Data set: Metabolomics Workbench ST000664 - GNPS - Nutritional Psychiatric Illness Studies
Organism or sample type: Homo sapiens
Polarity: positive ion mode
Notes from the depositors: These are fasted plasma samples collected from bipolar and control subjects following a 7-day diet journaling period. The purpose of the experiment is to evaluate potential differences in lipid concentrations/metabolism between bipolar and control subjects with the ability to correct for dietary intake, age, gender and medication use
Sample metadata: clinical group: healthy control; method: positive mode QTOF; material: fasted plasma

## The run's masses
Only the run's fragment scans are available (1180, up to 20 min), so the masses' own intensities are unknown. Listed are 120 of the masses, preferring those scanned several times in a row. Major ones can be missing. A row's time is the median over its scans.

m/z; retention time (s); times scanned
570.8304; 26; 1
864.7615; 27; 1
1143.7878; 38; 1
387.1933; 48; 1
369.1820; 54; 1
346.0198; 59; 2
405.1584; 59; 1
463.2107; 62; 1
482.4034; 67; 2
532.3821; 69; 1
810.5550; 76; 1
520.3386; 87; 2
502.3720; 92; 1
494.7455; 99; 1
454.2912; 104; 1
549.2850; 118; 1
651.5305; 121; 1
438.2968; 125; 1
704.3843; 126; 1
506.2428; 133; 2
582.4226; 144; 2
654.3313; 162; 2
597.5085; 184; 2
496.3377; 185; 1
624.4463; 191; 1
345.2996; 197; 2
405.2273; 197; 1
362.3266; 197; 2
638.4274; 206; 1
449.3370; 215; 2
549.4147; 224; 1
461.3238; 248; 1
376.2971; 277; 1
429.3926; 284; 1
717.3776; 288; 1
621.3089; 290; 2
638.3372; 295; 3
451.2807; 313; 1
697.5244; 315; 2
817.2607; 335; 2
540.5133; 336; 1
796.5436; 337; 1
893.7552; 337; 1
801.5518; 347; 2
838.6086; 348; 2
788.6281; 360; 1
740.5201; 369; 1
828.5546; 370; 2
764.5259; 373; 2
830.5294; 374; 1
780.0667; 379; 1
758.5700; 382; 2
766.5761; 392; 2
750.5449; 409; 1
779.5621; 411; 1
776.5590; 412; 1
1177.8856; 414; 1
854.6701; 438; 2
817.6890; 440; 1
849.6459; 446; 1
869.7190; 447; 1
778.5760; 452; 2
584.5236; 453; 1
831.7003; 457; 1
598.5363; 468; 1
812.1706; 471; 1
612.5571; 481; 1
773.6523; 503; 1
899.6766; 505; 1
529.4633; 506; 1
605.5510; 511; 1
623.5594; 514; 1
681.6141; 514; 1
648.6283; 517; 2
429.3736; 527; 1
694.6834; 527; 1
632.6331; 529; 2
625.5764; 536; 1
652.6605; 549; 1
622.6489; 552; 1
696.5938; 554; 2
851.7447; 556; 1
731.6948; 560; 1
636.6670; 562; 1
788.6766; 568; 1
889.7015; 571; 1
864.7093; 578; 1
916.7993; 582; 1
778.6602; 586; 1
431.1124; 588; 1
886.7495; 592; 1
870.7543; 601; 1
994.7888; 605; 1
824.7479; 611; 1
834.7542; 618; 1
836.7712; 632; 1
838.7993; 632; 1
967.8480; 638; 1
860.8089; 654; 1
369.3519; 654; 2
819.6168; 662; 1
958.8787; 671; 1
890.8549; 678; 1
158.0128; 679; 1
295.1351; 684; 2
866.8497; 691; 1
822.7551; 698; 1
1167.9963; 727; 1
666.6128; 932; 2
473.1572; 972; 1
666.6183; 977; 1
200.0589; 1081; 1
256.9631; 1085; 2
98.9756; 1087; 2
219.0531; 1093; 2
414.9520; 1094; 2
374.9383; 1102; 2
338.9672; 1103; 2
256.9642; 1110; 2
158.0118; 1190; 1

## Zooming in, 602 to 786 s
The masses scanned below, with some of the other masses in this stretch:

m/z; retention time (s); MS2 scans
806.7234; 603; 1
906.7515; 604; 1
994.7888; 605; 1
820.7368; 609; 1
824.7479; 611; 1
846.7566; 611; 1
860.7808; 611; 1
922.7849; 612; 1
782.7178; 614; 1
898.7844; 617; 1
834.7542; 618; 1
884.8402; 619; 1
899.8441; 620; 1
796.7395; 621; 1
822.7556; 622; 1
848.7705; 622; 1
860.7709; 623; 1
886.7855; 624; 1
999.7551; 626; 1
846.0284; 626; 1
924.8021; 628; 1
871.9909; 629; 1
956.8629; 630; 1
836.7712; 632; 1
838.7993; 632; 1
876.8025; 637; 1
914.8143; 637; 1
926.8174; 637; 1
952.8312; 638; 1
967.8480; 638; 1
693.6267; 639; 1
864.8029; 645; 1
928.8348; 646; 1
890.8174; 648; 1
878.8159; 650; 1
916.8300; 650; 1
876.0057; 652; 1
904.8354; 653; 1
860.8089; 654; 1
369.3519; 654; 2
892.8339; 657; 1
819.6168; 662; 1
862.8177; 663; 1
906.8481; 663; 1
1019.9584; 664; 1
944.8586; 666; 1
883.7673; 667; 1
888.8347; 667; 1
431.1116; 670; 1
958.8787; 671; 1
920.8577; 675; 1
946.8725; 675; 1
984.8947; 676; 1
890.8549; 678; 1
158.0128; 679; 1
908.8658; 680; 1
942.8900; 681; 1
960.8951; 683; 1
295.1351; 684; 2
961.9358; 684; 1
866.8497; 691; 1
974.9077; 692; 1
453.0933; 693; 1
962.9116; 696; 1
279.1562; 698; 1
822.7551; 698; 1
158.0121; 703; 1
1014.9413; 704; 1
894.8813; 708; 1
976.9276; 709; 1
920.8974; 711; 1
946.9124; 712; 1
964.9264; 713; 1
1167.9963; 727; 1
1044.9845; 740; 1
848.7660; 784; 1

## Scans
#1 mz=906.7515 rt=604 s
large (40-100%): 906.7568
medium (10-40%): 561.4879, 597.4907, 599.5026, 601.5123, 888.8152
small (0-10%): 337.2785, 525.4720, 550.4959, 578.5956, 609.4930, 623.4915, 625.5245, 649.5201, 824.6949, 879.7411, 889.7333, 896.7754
[M+NH4]+ of TG 55:8, C58H96O6 (rule-based lipid annotation). Sum composition; the individual chains are not resolved.
Peaks: 906.7568 = precursor | 889.7333 = C58H97O6+ (loss of NH3) | 879.7411 = C57H99O6+ (loss of HCN) | 824.6949 = C56H90NO3+ | 649.5201 = C43H69O4+ | 625.5245 = C41H69O4+ | 609.4930 = C40H65O4+ | 599.5026 = C39H67O4+ | 597.4907 = C39H65O4+ | 561.4879 = C36H65O4+ | 337.2785 = C24H35N+•

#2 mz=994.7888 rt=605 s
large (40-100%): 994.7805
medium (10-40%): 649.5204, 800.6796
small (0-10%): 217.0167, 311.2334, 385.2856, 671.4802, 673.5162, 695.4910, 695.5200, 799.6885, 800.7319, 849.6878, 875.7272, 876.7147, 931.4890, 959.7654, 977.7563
Composition C65H104NO6+; not identified further. (p = 0.99). Likely class: Glycerolipids.
Peaks: 994.7805 = precursor | 977.7563 = C65H101O6+ (loss of NH3) | 800.6796 = C50H90NO6+ | 799.6885 = C54H89NO3+• | 695.4910 = C46H65NO4+• | 673.5162 = C45H69O4+ | 649.5204 = C43H69O4+

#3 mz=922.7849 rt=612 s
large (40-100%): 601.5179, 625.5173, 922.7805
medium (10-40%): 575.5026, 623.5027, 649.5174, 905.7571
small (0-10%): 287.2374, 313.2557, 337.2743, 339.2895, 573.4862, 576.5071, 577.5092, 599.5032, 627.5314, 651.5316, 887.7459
[M+NH4]+ of TG 56:7, C59H100O6 (rule-based lipid annotation).
Peaks: 922.7805 = precursor | 905.7571 = C59H101O6+ (loss of NH3) | 887.7459 = C59H99O5+ (loss of H2O + NH3) | 651.5316 = C43H71O4+ | 649.5174 = C43H69O4+ | 625.5173 = C41H69O4+ | 623.5027 = C41H67O4+ | 601.5179 = C39H69O4+ | 599.5032 = C39H67O4+ | 575.5026 = C37H67O4+ | 573.4862 = C37H65O4+ | 339.2895 = C21H39O3+ | 337.2743 = C21H37O3+ | 287.2374 = C20H31O+

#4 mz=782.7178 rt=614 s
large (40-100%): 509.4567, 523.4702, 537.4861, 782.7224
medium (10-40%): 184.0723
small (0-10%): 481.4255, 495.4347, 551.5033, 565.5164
Tentative composition C48H96NO6+.
Peaks: 782.7224 = precursor | 565.5164 = C36H69O4+ | 551.5033 = C35H67O4+ | 537.4861 = C34H65O4+ | 523.4702 = C33H63O4+ | 509.4567 = C32H61O4+

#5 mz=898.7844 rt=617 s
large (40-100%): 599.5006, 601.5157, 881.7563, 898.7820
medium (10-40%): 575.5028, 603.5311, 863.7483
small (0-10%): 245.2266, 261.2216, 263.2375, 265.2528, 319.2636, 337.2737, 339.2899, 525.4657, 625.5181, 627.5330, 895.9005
Level 3: TG 54:5 | C57H100O6 | [M+NH4]+.
Peaks: 898.7820 = precursor | 881.7563 = C57H101O6+ (loss of NH3) | 863.7483 = C57H99O5+ (loss of H2O + NH3) | 627.5330 = C41H71O4+ | 625.5181 = C41H69O4+ | 599.5006 = C39H67O4+ | 575.5028 = C37H67O4+ | 339.2899 = C21H39O3+ | 337.2737 = C21H37O3+ | 265.2528 = C18H33O+ | 263.2375 = C18H31O+ | 261.2216 = C18H29O+

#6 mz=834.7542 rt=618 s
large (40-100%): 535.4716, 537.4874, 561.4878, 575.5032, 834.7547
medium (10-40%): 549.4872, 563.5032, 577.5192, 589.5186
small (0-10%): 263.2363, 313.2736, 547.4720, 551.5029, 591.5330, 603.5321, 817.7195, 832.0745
[M+NH4]+ of TG 49:2, C52H96O6 (rule-based lipid annotation).
Peaks: 834.7547 = precursor | 589.5186 = C38H69O4+ | 577.5192 = C37H69O4+ | 575.5032 = C37H67O4+ | 563.5032 = C36H67O4+ | 561.4878 = C36H65O4+ | 549.4872 = C35H65O4+ | 547.4720 = C35H63O4+ | 537.4874 = C34H65O4+ | 535.4716 = C34H63O4+

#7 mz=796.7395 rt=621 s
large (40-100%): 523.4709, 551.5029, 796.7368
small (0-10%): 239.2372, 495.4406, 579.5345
triacylglycerol; TG 46:0; C49H94O6; [M+NH4]+.
Peaks: 796.7368 = precursor | 551.5029 = C35H67O4+ | 523.4709 = C33H63O4+ | 495.4406 = C31H59O4+

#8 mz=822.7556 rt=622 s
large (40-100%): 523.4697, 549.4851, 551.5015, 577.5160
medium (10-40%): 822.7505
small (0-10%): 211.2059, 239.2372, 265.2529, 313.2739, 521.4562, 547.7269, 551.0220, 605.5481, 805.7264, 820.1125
Lipid: TG 48:1 (C51H96O6, [M+NH4]+).
Peaks: 822.7505 = precursor | 805.7264 = C51H97O6+ (loss of NH3) | 551.5015 = C35H67O4+ | 549.4851 = C35H65O4+ | 523.4697 = C33H63O4+ | 521.4562 = C33H61O4+ | 239.2372 = C16H31O+

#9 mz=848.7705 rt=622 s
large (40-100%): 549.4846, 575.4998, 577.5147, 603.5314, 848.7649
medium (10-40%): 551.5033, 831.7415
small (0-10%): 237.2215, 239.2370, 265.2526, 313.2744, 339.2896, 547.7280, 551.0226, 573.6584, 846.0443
[M+NH4]+ of TG 50:2, C53H98O6 (rule-based lipid annotation).
Peaks: 848.7649 = precursor | 831.7415 = C53H99O6+ (loss of NH3) | 551.5033 = C35H67O4+ | 265.2526 = C18H33O+

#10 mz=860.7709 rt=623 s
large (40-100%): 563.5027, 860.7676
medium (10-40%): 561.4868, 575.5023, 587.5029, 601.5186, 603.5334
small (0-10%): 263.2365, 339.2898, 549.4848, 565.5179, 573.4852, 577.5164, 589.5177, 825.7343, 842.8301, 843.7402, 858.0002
Lipid: TG 51:3 (C54H98O6, [M+NH4]+).
Peaks: 860.7676 = precursor | 843.7402 = C54H99O6+ (loss of NH3) | 603.5334 = C39H71O4+ | 601.5186 = C39H69O4+ | 589.5177 = C38H69O4+ | 587.5029 = C38H67O4+ | 577.5164 = C37H69O4+ | 575.5023 = C37H67O4+ | 573.4852 = C37H65O4+ | 565.5179 = C36H69O4+ | 563.5027 = C36H67O4+ | 561.4868 = C36H65O4+ | 339.2898 = C21H39O3+

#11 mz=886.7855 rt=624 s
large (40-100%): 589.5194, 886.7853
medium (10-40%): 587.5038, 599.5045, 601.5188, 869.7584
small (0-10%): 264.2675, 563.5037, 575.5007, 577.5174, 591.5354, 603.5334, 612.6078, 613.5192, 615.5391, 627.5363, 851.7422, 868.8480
Lipid: TG 53:4 (C56H100O6, [M+NH4]+).
Peaks: 886.7853 = precursor | 869.7584 = C56H101O6+ (loss of NH3) | 613.5192 = C40H69O4+ | 603.5334 = C39H71O4+ | 601.5188 = C39H69O4+ | 599.5045 = C39H67O4+ | 591.5354 = C38H71O4+ | 589.5194 = C38H69O4+ | 587.5038 = C38H67O4+ | 575.5007 = C37H67O4+ | 563.5037 = C36H67O4+

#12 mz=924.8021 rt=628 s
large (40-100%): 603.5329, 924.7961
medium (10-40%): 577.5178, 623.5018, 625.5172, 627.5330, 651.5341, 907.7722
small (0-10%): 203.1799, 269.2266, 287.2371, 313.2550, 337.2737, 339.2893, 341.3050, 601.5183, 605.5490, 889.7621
Level 3: TG 56:6 | C59H102O6 | [M+NH4]+.
Peaks: 924.7961 = precursor | 907.7722 = C59H103O6+ (loss of NH3) | 651.5341 = C43H71O4+ | 627.5330 = C41H71O4+ | 625.5172 = C41H69O4+ | 623.5018 = C41H67O4+ | 605.5490 = C39H73O4+ | 603.5329 = C39H71O4+ | 601.5183 = C39H69O4+ | 577.5178 = C37H69O4+ | 341.3050 = C21H41O3+ | 339.2893 = C21H39O3+ | 313.2550 = C22H33O+ | 287.2371 = C20H31O+ | 269.2266 = C20H29+ | 203.1799 = C15H23+

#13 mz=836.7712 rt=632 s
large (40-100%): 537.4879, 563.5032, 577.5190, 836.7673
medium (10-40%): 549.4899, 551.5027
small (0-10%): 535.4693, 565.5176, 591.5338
[M+NH4]+ of TG 49:1, C52H98O6 (rule-based lipid annotation).
Peaks: 836.7673 = precursor | 591.5338 = C38H71O4+ | 577.5190 = C37H69O4+ | 565.5176 = C36H69O4+ | 563.5032 = C36H67O4+ | 551.5027 = C35H67O4+ | 549.4899 = C35H65O4+ | 537.4879 = C34H65O4+

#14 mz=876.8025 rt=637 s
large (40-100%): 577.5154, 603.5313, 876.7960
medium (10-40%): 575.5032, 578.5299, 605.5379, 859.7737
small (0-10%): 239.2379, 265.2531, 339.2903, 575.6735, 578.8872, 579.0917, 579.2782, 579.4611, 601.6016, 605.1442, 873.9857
triacylglycerol; TG 52:2; C55H102O6; [M+NH4]+.
Peaks: 876.7960 = precursor | 859.7737 = C55H103O6+ (loss of NH3) | 605.5379 = C38H71NO4+• | 579.4611 = C35H63O6+ | 575.5032 = C37H67O4+ | 339.2903 = C21H39O3+ | 265.2531 = C18H33O+

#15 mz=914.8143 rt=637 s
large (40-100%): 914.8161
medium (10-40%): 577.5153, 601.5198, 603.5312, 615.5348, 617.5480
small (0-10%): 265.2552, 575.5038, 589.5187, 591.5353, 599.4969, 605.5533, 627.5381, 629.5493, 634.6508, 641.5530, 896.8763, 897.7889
triacylglycerol; TG 55:4; C58H104O6; [M+NH4]+.
Peaks: 914.8161 = precursor | 897.7889 = C58H105O6+ (loss of NH3) | 641.5530 = C42H73O4+ | 634.6508 = C42H84NO2+ | 629.5493 = C41H73O4+ | 627.5381 = C41H71O4+ | 617.5480 = C40H73O4+ | 615.5348 = C40H71O4+ | 605.5533 = C39H73O4+ | 601.5198 = C39H69O4+ | 591.5353 = C38H71O4+ | 589.5187 = C38H69O4+ | 575.5038 = C37H67O4+

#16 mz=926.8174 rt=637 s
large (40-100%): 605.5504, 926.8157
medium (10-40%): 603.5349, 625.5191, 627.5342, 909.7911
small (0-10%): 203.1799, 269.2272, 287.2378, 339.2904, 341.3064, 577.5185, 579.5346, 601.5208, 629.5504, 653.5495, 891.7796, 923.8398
Lipid: TG 56:5 (C59H104O6, [M+NH4]+).
Peaks: 926.8157 = precursor | 909.7911 = C59H105O6+ (loss of NH3) | 653.5495 = C43H73O4+ | 629.5504 = C41H73O4+ | 627.5342 = C41H71O4+ | 625.5191 = C41H69O4+ | 605.5504 = C39H73O4+ | 603.5349 = C39H71O4+ | 577.5185 = C37H69O4+ | 341.3064 = C21H41O3+ | 339.2904 = C21H39O3+ | 287.2378 = C20H31O+ | 269.2272 = C20H29+ | 203.1799 = C15H23+

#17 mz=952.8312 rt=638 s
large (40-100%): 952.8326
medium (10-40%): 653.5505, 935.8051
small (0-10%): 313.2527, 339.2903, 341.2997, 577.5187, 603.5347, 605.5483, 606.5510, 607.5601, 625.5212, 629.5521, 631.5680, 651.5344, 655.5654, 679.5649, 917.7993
triacylglycerol; TG 58:6; C61H106O6; [M+NH4]+.
Peaks: 952.8326 = precursor | 935.8051 = C61H107O6+ (loss of NH3) | 917.7993 = C61H105O5+ (loss of H2O + NH3) | 679.5649 = C45H75O4+ | 655.5654 = C43H75O4+ | 653.5505 = C43H73O4+ | 651.5344 = C43H71O4+ | 631.5680 = C41H75O4+ | 629.5521 = C41H73O4+ | 625.5212 = C41H69O4+ | 605.5483 = C39H73O4+ | 603.5347 = C39H71O4+ | 577.5187 = C37H69O4+ | 339.2903 = C21H39O3+ | 313.2527 = C22H33O+

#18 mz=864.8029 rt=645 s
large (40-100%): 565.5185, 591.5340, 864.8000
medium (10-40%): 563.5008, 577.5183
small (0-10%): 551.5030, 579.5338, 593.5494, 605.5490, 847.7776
Lipid: TG 51:1 (C54H102O6, [M+NH4]+). Sum composition; the individual chains are not resolved.
Peaks: 864.8000 = precursor | 605.5490 = C39H73O4+ | 591.5340 = C38H71O4+ | 579.5338 = C37H71O4+ | 577.5183 = C37H69O4+ | 565.5185 = C36H69O4+ | 563.5008 = C36H67O4+ | 551.5030 = C35H67O4+

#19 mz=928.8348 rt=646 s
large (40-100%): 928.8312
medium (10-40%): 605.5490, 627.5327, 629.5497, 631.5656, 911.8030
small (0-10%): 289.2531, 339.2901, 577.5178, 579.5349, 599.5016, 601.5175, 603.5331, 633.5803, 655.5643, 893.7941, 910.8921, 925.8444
triacylglycerol; TG 56:4; C59H106O6; [M+NH4]+.
Peaks: 928.8312 = precursor | 911.8030 = C59H107O6+ (loss of NH3) | 893.7941 = C59H105O5+ (loss of H2O + NH3) | 655.5643 = C43H75O4+ | 633.5803 = C41H77O4+ | 631.5656 = C41H75O4+ | 629.5497 = C41H73O4+ | 627.5327 = C41H71O4+ | 605.5490 = C39H73O4+ | 603.5331 = C39H71O4+ | 601.5175 = C39H69O4+ | 599.5016 = C39H67O4+ | 577.5178 = C37H69O4+ | 289.2531 = C20H33O+

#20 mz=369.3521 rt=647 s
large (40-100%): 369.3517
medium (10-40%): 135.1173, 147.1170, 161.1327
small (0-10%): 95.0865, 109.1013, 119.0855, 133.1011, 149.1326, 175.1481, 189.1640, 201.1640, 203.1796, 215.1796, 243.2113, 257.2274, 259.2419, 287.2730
Composition C27H45+; not identified further. (p = 1.00). Likely class: Steroids and steroid derivatives.
Peaks: 369.3517 = precursor | 287.2730 = C21H35+ (loss of C6H10) | 259.2419 = C19H31+ | 257.2274 = C19H29+ | 243.2113 = C18H27+ | 215.1796 = C16H23+ | 203.1796 = C15H23+ | 201.1640 = C15H21+ | 189.1640 = C14H21+ | 175.1481 = C13H19+ | 161.1327 = C12H17+ | 149.1326 = C11H17+ | 147.1170 = C11H15+ | 135.1173 = C10H15+ | 133.1011 = C10H13+ | 119.0855 = C9H11+ | 109.1013 = C8H13+ | 95.0865 = C7H11+

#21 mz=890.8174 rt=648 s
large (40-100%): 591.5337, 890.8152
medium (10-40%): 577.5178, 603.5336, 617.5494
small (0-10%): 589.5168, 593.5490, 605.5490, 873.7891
[M+NH4]+ of TG 53:2, C56H104O6 (rule-based lipid annotation).
Peaks: 890.8152 = precursor | 617.5494 = C40H73O4+ | 605.5490 = C39H73O4+ | 603.5336 = C39H71O4+ | 593.5490 = C38H73O4+ | 591.5337 = C38H71O4+ | 589.5168 = C38H69O4+ | 577.5178 = C37H69O4+

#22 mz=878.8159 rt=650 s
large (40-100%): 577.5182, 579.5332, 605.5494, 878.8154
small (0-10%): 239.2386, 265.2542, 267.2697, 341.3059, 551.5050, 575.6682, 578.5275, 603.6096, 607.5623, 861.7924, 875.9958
[M+NH4]+ of TG 52:1, C55H104O6 (rule-based lipid annotation). Sum composition; the individual chains are not resolved.
Peaks: 878.8154 = precursor | 861.7924 = C55H105O6+ (loss of NH3) | 605.5494 = C39H73O4+ | 579.5332 = C37H71O4+ | 577.5182 = C37H69O4+ | 551.5050 = C35H67O4+ | 265.2542 = C18H33O+

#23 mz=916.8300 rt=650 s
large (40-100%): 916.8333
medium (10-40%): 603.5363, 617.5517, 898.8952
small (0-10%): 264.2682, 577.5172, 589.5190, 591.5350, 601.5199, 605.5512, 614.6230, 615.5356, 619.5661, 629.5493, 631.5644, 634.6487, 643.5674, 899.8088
[M+NH4]+ of TG 55:3, C58H106O6 (rule-based lipid annotation).
Peaks: 916.8333 = precursor | 899.8088 = C58H107O6+ (loss of NH3) | 643.5674 = C42H75O4+ | 634.6487 = C42H84NO2+ | 631.5644 = C41H75O4+ | 629.5493 = C41H73O4+ | 619.5661 = C40H75O4+ | 617.5517 = C40H73O4+ | 615.5356 = C40H71O4+ | 614.6230 = C42H80NO+ | 605.5512 = C39H73O4+ | 603.5363 = C39H71O4+ | 601.5199 = C39H69O4+ | 591.5350 = C38H71O4+ | 589.5190 = C38H69O4+ | 577.5172 = C37H69O4+ | 264.2682 = C18H34N+

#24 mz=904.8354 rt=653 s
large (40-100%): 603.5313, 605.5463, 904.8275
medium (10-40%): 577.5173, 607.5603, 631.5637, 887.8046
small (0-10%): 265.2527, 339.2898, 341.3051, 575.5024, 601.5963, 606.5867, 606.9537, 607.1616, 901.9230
triacylglycerol; TG 54:2; C57H106O6; [M+NH4]+.
Peaks: 904.8275 = precursor | 887.8046 = C57H107O6+ (loss of NH3) | 631.5637 = C41H75O4+ | 577.5173 = C37H69O4+ | 575.5024 = C37H67O4+ | 265.2527 = C18H33O+

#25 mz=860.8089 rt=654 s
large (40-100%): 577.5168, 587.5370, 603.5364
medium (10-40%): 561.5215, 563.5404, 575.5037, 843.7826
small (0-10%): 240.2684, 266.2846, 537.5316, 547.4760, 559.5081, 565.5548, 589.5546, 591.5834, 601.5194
Ion C55H106NO5+, likely [M+NH4]+ of C55H102O5; structure open. (p = 0.96). Likely class: Glycerolipids.
Peaks: 843.7826 = C55H103O5+ (loss of NH3) | 603.5364 = C39H71O4+ | 589.5546 = C39H73O3+ | 587.5370 = C39H71O3+ | 577.5168 = C37H69O4+ | 575.5037 = C37H67O4+ | 565.5548 = C37H73O3+ | 563.5404 = C37H71O3+ | 561.5215 = C37H69O3+

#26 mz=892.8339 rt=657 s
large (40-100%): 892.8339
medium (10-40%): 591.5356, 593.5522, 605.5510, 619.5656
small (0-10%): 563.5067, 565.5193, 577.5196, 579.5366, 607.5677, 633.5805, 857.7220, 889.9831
triacylglycerol; TG 53:1; C56H106O6; [M+NH4]+. Only the total of carbons and double bonds is known.
Peaks: 892.8339 = precursor | 619.5656 = C40H75O4+ | 607.5677 = C39H75O4+ | 605.5510 = C39H73O4+ | 593.5522 = C38H73O4+ | 591.5356 = C38H71O4+ | 579.5366 = C37H71O4+ | 577.5196 = C37H69O4+ | 565.5193 = C36H69O4+ | 563.5067 = C36H67O4+

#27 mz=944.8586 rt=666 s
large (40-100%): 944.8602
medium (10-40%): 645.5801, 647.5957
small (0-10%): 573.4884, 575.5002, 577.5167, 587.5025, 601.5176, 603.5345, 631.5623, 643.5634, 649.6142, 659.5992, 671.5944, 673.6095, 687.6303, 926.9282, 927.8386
Lipid: TG 57:3 (C60H110O6, [M+NH4]+).
Peaks: 944.8602 = precursor | 927.8386 = C60H111O6+ (loss of NH3) | 687.6303 = C45H83O4+ | 671.5944 = C44H79O4+ | 659.5992 = C43H79O4+ | 649.6142 = C42H81O4+ | 647.5957 = C42H79O4+ | 645.5801 = C42H77O4+ | 643.5634 = C42H75O4+ | 603.5345 = C39H71O4+ | 601.5176 = C39H69O4+ | 587.5025 = C38H67O4+ | 577.5167 = C37H69O4+ | 573.4884 = C37H65O4+

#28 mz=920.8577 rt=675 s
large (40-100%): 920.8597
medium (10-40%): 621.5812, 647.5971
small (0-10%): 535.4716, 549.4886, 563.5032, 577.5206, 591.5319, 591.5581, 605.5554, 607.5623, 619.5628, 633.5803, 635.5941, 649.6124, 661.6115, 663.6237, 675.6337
Ion C58H114NO6+, likely [M+NH4]+ of C58H110O6; structure open. (p = 0.99). Likely class: Glycerolipids.
Peaks: 920.8597 = precursor | 675.6337 = C44H83O4+ | 661.6115 = C43H81O4+ | 649.6124 = C42H81O4+ | 647.5971 = C42H79O4+ | 633.5803 = C41H77O4+ | 621.5812 = C40H77O4+ | 605.5554 = C39H73O4+ | 591.5319 = C38H71O4+ | 577.5206 = C37H69O4+ | 563.5032 = C36H67O4+ | 549.4886 = C35H65O4+ | 535.4716 = C34H63O4+

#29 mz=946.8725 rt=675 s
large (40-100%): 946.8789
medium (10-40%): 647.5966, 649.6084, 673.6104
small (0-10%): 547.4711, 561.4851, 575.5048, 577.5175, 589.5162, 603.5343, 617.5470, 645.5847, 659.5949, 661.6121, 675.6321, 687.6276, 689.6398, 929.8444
Ion C60H116NO6+, likely [M+NH4]+ of C60H112O6; structure open. (p = 1.00). Likely class: Glycerolipids.
Peaks: 946.8789 = precursor | 687.6276 = C45H83O4+ | 675.6321 = C44H83O4+ | 673.6104 = C44H81O4+ | 661.6121 = C43H81O4+ | 659.5949 = C43H79O4+ | 647.5966 = C42H79O4+ | 645.5847 = C42H77O4+ | 603.5343 = C39H71O4+ | 589.5162 = C38H69O4+ | 577.5175 = C37H69O4+ | 575.5048 = C37H67O4+ | 561.4851 = C36H65O4+ | 547.4711 = C35H63O4+

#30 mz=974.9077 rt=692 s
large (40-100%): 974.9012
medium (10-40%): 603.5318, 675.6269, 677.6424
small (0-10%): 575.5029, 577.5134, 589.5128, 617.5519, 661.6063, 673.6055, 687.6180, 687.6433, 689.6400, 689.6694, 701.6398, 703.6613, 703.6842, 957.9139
The ion is best explained as C62H120NO6+.
Peaks: 703.6613 = C46H87O4+ | 677.6424 = C44H85O4+ | 675.6269 = C44H83O4+ | 673.6055 = C43H79NO4+• | 617.5519 = C40H73O4+ | 603.5318 = C39H71O4+ | 575.5029 = C37H67O4+

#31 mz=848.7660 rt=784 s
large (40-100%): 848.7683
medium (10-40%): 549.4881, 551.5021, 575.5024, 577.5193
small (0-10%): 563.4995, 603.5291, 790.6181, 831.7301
[M+NH4]+ of TG 50:2, C53H98O6 (rule-based lipid annotation). Sum composition; the individual chains are not resolved.
Peaks: 848.7683 = precursor | 577.5193 = C37H69O4+ | 575.5024 = C37H67O4+ | 551.5021 = C35H67O4+ | 549.4881 = C35H65O4+

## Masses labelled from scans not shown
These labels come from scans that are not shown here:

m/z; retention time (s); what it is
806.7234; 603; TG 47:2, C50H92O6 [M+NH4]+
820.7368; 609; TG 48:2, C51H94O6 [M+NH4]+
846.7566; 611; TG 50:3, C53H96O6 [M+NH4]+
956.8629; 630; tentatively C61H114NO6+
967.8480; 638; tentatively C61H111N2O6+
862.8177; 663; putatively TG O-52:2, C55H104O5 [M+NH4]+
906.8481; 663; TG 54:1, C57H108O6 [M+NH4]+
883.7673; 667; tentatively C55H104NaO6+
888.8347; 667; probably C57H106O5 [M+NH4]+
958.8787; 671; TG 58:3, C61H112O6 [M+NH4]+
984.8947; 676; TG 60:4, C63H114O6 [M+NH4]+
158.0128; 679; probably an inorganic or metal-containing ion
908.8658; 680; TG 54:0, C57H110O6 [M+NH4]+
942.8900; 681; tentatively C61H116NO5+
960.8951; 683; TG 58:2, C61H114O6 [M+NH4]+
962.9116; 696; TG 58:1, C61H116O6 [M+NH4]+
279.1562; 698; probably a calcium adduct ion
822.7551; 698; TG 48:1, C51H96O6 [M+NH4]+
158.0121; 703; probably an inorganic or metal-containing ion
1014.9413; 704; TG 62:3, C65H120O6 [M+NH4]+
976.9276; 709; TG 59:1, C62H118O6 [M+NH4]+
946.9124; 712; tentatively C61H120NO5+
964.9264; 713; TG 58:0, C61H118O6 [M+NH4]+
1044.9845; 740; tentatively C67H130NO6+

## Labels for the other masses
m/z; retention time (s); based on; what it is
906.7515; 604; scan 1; TG 55:8, C58H96O6 [M+NH4]+
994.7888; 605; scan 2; C65H104NO6+
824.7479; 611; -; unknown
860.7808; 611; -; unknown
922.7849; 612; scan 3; TG 56:7, C59H100O6 [M+NH4]+
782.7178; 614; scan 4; tentatively C48H96NO6+
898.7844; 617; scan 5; TG 54:5, C57H100O6 [M+NH4]+
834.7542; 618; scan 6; TG 49:2, C52H96O6 [M+NH4]+
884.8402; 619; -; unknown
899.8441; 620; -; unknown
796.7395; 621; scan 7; TG 46:0, C49H94O6 [M+NH4]+
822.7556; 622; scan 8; TG 48:1, C51H96O6 [M+NH4]+
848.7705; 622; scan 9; TG 50:2, C53H98O6 [M+NH4]+
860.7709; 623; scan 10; TG 51:3, C54H98O6 [M+NH4]+
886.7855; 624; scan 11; TG 53:4, C56H100O6 [M+NH4]+
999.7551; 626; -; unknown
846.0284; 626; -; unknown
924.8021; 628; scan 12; TG 56:6, C59H102O6 [M+NH4]+
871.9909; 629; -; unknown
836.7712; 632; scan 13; TG 49:1, C52H98O6 [M+NH4]+
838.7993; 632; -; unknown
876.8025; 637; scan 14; TG 52:2, C55H102O6 [M+NH4]+
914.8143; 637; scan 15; TG 55:4, C58H104O6 [M+NH4]+
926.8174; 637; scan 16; TG 56:5, C59H104O6 [M+NH4]+
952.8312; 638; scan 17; TG 58:6, C61H106O6 [M+NH4]+
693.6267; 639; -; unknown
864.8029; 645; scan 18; TG 51:1, C54H102O6 [M+NH4]+
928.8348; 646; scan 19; TG 56:4, C59H106O6 [M+NH4]+
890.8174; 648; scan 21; TG 53:2, C56H104O6 [M+NH4]+
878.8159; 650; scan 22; TG 52:1, C55H104O6 [M+NH4]+
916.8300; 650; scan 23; TG 55:3, C58H106O6 [M+NH4]+
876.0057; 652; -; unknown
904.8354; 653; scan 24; TG 54:2, C57H106O6 [M+NH4]+
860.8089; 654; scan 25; probably C55H102O5 [M+NH4]+
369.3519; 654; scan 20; C27H45+
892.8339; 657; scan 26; TG 53:1, C56H106O6 [M+NH4]+
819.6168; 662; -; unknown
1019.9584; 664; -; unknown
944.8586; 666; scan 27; TG 57:3, C60H110O6 [M+NH4]+
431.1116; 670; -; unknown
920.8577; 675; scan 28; probably C58H110O6 [M+NH4]+
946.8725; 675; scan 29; probably C60H112O6 [M+NH4]+
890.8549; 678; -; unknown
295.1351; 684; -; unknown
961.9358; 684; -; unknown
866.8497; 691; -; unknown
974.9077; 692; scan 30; C62H120NO6+
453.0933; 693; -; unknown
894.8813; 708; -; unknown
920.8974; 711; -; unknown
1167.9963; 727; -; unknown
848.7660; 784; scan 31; TG 50:2, C53H98O6 [M+NH4]+